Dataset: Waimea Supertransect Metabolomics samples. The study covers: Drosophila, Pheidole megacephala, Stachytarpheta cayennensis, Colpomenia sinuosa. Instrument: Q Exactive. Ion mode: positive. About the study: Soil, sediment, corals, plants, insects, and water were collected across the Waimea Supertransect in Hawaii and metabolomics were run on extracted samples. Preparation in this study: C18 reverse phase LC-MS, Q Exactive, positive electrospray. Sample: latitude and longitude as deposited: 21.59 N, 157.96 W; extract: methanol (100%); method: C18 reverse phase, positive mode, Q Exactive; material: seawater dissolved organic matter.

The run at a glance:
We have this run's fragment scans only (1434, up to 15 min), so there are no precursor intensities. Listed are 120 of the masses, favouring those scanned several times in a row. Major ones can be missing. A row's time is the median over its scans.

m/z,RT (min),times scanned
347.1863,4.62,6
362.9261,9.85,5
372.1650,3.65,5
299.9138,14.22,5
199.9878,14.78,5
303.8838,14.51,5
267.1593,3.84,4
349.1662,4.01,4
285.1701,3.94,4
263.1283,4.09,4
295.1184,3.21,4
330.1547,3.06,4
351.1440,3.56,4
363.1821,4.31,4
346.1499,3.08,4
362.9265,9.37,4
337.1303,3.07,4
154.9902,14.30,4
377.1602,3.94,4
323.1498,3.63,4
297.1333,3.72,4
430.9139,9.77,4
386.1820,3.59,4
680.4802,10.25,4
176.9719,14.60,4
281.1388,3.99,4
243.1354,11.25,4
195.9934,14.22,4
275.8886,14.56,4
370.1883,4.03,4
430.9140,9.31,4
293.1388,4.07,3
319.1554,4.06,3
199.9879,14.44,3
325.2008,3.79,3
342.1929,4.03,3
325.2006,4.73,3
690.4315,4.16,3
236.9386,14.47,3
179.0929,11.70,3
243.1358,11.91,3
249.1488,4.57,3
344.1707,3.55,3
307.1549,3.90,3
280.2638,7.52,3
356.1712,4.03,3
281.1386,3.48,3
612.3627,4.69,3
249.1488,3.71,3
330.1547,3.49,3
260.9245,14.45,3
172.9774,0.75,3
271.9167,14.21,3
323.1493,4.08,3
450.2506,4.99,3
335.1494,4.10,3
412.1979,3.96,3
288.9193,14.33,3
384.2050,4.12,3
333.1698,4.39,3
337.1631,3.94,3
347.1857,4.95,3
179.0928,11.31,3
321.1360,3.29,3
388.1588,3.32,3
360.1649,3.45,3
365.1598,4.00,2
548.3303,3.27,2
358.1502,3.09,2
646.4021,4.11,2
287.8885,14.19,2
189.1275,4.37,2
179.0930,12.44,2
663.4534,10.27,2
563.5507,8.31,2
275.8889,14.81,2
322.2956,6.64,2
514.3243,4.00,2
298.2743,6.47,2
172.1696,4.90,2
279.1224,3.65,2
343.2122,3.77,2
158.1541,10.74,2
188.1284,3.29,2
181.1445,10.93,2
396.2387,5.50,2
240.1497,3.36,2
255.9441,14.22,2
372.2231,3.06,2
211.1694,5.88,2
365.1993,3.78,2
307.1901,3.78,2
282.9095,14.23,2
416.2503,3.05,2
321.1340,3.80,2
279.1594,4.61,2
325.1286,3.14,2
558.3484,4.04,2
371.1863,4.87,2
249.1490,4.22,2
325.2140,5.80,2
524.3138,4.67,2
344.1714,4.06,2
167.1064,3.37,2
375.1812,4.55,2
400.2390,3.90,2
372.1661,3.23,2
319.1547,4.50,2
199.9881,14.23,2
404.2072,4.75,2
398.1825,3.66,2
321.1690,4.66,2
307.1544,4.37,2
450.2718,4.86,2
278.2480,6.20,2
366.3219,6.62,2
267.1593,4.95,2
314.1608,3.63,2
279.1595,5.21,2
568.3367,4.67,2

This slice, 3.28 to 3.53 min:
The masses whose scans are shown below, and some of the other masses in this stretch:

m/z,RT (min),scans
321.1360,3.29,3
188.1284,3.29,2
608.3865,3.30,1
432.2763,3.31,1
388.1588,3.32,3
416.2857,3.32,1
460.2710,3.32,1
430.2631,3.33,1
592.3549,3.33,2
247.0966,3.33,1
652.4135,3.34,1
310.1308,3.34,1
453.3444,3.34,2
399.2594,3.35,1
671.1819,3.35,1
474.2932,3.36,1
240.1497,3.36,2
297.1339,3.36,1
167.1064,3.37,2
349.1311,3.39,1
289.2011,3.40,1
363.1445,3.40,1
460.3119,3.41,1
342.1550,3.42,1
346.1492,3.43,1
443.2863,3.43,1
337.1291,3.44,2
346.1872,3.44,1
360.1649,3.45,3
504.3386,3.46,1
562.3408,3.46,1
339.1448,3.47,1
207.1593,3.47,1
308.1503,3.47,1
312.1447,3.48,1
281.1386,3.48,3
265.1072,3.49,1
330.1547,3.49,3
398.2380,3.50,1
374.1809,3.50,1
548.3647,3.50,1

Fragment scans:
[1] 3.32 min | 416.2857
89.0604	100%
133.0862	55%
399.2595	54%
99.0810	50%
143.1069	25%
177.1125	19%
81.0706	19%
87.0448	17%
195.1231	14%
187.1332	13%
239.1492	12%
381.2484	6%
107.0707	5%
Likely formula C18H38O9 ([M+NH4]+, ion C18H42NO9+). (p = 0.99) Likely class: Organooxygen compounds.

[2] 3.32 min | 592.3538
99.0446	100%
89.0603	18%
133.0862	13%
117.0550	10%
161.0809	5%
Likely formula C25H50O14 ([M+NH4]+, ion C25H54NO14+). (p = 0.98). Likely class: Carboxylic acids and derivatives.
Possible structures for C25H50O14 [M+NH4]+ (probability):
  O=C(O)CCOCCOCCOCCOCCOCCOCCOCCOCCOCCOCCOCCO, p=0.09
  COC(=O)COCCOCCOCCOCCOCCOCCOCCOCCOCCOCCOCCO, p=0.04
  O=C(CCOCCOCCOCCOCCOCCOCCO)OCCOCCOCCOCCOCCO (in silico), p=0.03
  something else, p=0.84

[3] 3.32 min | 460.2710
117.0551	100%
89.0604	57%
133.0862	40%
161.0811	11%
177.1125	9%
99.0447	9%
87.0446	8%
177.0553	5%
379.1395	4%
Low-mass fragments fit 117.0551 C5H9O3+, 99.0447 C5H7O2+, 89.0604 C4H9O2+, 87.0446 C4H7O2+. Often a marker: 89.0604 (polyethylene glycol unit); isomers are possible. Tentative formulas, best first: C26H38NO6+ 0.33. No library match.

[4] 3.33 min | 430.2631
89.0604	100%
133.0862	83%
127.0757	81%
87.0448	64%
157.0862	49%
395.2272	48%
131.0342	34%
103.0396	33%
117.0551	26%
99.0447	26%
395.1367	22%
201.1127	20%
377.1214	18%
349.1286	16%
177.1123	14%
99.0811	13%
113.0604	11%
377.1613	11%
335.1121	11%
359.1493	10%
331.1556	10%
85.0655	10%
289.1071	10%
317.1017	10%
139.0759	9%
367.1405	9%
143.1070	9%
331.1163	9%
Fragment formulas: 133.0862 C6H13O3+, 127.0757 C7H11O2+, 89.0604 C4H9O2+. Likely formula C18H36O10 ([M+NH4]+, ion C18H40NO10+). (p = 0.92)

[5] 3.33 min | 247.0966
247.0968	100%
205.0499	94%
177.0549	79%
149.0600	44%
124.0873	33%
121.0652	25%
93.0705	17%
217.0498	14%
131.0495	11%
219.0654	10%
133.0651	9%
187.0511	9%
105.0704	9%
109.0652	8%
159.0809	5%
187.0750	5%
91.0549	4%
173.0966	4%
Ion formula C14H15O4+; adduct and structure open. (p = 0.99)

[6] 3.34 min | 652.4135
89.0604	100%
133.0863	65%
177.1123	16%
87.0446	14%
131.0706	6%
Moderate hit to HO-PEG14-OH, OCCOCCOCCOCCOCCOCCOCCOCCOCCOCCOCCOCCOCCOCCO; C28H58O15 as [M+NH4]+. The formula is firmer than the structure.

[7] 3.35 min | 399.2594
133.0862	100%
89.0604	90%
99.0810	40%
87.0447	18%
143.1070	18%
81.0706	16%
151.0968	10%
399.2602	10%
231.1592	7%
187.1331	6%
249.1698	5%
Comes out with scan 1, and the two masses fit one molecule, C18H38O9, as [M+NH4]+ there and [M+H]+ here. So this ion is probably C18H39O9+.
Possible structures for C18H38O9 [M+H]+ (probability):
  CCC(CO)(COCCOCCOCCO)COCCOCCOCCO (in silico), p=0.08
  CCC(COCCOCCO)(COCCOCCO)COCCOCCO, p=0.05
  something else, p=0.87

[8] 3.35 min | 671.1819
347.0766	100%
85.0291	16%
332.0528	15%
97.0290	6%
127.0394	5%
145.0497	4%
Mass differences fit C12H20O10 to 347.0766. [M+H]+ of C29H34O18; a weak lead is COc1cc(-c2oc3cc(O)c(OC)c(O)c3c(=O)c2OC2OC(CO)C(O)C(O)C2OC2OC(CO)C(O)C(O)C2O)ccc1O or something close to it. (p = 0.53) Likely class: Flavonoids.

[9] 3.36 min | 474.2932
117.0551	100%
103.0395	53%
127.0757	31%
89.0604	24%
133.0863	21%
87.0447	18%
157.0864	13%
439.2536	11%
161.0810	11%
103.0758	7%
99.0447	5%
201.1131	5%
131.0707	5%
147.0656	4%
Peaks explained: 117.0551 C5H9O3+, 103.0395 C4H7O3+. Likely formula C20H40O11 ([M+NH4]+, ion C20H44NO11+). (p = 0.97)

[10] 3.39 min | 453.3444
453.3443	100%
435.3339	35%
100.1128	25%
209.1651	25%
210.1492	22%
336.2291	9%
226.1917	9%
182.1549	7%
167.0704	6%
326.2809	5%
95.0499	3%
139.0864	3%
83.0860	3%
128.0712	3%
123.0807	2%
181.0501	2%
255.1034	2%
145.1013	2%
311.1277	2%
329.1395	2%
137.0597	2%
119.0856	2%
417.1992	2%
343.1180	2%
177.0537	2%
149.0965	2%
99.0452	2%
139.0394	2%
Ion formula C24H45N4O4+; adduct and structure open. (p = 1.00) Likely class: Lactams.

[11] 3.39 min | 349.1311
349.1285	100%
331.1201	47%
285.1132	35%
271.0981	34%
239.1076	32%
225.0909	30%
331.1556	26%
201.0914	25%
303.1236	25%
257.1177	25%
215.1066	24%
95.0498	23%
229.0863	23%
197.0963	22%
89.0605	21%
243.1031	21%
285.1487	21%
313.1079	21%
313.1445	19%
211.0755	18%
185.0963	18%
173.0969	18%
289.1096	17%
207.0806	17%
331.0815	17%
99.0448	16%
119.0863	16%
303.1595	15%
Probably not a sample metabolite as such: calcium adduct ion, CaC15H26O5Na+. (p = 0.55)

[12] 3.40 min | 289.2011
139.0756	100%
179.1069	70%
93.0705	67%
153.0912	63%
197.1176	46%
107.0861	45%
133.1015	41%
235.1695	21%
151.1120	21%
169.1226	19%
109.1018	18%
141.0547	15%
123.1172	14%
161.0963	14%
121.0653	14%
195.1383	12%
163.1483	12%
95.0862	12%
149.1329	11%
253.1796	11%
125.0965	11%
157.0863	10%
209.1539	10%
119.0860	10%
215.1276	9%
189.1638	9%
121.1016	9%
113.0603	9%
Peaks explained: 235.1695 C15H23O2+, 153.0912 C9H13O2+, 139.0756 C8H11O2+, 133.1015 C10H13+, 107.0861 C8H11+, 93.0705 C7H9+. Ion formula C15H29O5+; adduct and structure open. (p = 0.94)

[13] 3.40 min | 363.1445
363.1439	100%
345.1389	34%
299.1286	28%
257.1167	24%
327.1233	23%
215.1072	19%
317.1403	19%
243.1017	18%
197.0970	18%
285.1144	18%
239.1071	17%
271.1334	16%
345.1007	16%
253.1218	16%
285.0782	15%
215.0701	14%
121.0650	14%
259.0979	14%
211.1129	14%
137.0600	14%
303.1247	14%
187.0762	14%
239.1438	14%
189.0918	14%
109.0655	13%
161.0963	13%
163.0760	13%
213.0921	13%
Mass differences fit 2 H2O to 327.1233, CH2O2 to 317.1403, C2H4O2 to 303.1247, CH2O2 + H2O to 299.1286. Ion formula C19H23O7+; adduct and structure open. Possibly formed in the source. (p = 0.99)

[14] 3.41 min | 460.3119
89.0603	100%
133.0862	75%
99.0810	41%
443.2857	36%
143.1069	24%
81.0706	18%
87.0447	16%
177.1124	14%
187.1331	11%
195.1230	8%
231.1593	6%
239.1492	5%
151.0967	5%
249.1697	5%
Likely formula C20H42O10 ([M+NH4]+, ion C20H46NO10+). (p = 1.00) Likely class: Organooxygen compounds.

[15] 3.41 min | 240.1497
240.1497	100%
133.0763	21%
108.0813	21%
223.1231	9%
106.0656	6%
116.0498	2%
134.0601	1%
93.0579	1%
Losses: H3N (ammonia) to 223.1231. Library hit: Ditolylguanidine; C15H17N3; [M+H]+; Cc1ccccc1NC(=N)Nc1ccccc1C. Class: Benzenoids / Benzene and substituted derivatives.

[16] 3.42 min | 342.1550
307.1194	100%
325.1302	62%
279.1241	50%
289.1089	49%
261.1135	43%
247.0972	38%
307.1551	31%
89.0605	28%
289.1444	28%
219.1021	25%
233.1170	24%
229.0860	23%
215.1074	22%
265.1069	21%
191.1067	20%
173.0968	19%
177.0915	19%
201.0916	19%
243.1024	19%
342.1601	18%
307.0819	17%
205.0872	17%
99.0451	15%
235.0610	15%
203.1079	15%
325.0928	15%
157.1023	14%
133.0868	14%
Likely formula C16H20O7 ([M+NH4]+, ion C16H24NO7+). (p = 0.94)

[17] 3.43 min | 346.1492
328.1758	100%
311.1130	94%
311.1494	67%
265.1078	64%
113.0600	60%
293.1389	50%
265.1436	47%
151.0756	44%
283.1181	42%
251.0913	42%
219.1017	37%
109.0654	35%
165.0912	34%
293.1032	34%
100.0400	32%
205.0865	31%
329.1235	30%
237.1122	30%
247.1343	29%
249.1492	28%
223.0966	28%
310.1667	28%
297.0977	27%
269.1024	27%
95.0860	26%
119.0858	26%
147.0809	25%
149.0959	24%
Mass differences fit NH3 to 329.1235, H2O + NH3 to 311.1130. Best ion formula, uncertain: C15H24NO8+. (p = 0.59)

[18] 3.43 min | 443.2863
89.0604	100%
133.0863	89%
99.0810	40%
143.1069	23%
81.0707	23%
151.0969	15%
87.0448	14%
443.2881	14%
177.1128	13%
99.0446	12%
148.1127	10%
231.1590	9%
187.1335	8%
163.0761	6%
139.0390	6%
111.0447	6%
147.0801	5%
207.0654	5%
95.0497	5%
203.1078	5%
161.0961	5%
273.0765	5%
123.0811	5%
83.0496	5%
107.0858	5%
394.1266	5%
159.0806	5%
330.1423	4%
Comes out with scan 14, and together they fit one molecule, C20H42O10, as [M+NH4]+ there and [M+H]+ here. The ion is then C20H43O10+.
Possible structures for C20H42O10 [M+H]+ (probability):
  CCC(CO)(COCCOCCOCCO)COCCOCCOCCOCCO (in silico), p=0.08
  CCC(COCCOCCO)(COCCOCCO)COCCOCCOCCO, p=0.07
  CCC(O)COCCOCCOCCOCCOCCOCCOCCOCCO, p=0.04
  OCCOCCOCCOCCOCCCCC(O)COCCOCCOCCO (in silico), p=0.03
  something else, p=0.78

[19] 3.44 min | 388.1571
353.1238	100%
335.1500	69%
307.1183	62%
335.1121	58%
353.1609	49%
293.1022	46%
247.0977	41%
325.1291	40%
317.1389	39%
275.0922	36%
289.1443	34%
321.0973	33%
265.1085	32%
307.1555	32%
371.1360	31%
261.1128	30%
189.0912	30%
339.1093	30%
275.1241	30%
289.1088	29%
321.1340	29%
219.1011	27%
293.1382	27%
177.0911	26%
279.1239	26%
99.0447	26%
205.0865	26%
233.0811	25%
Low-mass fragments fit 99.0447 C5H7O2+. Formula: undetermined. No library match.

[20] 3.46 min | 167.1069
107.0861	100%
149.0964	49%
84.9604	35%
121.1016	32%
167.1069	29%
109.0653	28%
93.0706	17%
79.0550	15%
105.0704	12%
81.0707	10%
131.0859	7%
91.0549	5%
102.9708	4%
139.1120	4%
Ion formula C10H15O2+; adduct and structure open. (p = 1.00)

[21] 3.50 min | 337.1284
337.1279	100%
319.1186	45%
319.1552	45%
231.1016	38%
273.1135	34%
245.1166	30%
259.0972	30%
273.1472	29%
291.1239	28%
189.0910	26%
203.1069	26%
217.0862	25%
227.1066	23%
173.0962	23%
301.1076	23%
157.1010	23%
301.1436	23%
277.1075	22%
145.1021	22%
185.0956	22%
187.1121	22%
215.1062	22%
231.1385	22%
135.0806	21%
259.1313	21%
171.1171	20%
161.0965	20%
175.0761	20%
Mass differences fit H2O to 319.1186, 2 H2O to 301.1076, CH2O2 to 291.1239, CH2O2 + H2O to 273.1135. Best ion formula, uncertain: C17H21O7+. (p = 0.81)

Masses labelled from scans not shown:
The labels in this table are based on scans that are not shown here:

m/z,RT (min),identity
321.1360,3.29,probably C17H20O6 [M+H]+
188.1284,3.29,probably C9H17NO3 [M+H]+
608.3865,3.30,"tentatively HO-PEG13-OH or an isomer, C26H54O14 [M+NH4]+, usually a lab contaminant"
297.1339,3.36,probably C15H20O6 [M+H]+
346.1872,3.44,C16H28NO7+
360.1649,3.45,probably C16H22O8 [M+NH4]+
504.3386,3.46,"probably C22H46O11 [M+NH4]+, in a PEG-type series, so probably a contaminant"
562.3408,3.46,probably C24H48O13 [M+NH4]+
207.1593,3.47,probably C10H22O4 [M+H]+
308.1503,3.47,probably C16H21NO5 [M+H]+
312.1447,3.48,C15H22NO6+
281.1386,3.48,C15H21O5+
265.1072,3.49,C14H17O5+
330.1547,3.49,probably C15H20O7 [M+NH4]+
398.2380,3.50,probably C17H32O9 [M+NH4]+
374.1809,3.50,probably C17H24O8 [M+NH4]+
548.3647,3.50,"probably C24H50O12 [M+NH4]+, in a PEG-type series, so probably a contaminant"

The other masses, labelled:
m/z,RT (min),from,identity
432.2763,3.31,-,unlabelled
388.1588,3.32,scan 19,unlabelled
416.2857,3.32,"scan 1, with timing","probably [M+NH4]+ of the molecule that gives 399.2594 (C18H38O9), in a PEG-type series, so probably a contaminant"
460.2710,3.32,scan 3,unlabelled
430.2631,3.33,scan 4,probably C18H36O10 [M+NH4]+
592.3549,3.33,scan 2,"probably C25H50O14 [M+NH4]+, in a PEG-type series, so probably a contaminant"
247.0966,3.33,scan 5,C14H15O4+
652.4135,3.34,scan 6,"tentatively HO-PEG14-OH or an isomer, C28H58O15 [M+NH4]+, usually a lab contaminant"
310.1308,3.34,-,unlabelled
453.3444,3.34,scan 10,C24H45N4O4+
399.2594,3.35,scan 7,"probably C18H38O9 [M+H]+, in a PEG-type series, so probably a contaminant"
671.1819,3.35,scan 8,"tentatively COc1cc(-c2oc3cc(O)c(OC)c(O)c3c(=O)c2OC2OC(CO)C(O)C(O)C2OC2OC(CO)C(O)C(O)C2O)ccc1O or an isomer, C29H34O18 [M+H]+"
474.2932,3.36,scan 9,probably C20H40O11 [M+NH4]+
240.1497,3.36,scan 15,"putatively Ditolylguanidine, C15H17N3 [M+H]+, usually a lab contaminant"
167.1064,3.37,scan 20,C10H15O2+
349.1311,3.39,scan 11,probably a calcium adduct ion
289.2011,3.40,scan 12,C15H29O5+
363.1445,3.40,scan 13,C19H23O7+
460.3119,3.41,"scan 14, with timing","probably [M+NH4]+ of the molecule that gives 443.2863 (C20H42O10), in a PEG-type series, so probably a contaminant"
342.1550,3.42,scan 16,probably C16H20O7 [M+NH4]+
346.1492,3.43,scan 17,tentatively C15H24NO8+
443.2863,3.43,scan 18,"probably C20H42O10 [M+H]+, in a PEG-type series, so probably a contaminant"
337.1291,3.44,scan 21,tentatively C17H21O7+
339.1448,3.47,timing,probably [M+H-H2O]+ of the molecule that gives 374.1809 (C17H24O8)

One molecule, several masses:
- At 3.35 min, 2 masses probably come from one molecule, C18H38O9, in a PEG-type series, so probably a contaminant: 399.2594 [M+H]+ and 416.2857 [M+NH4]+.
- At 3.43 min, 2 masses probably come from one molecule, C20H42O10, in a PEG-type series, so probably a contaminant: 443.2863 [M+H]+ and 460.3119 [M+NH4]+.
- At 3.50 min, 2 masses probably come from one molecule, C17H24O8: 374.1809 [M+NH4]+ and 339.1448 [M+H-H2O]+.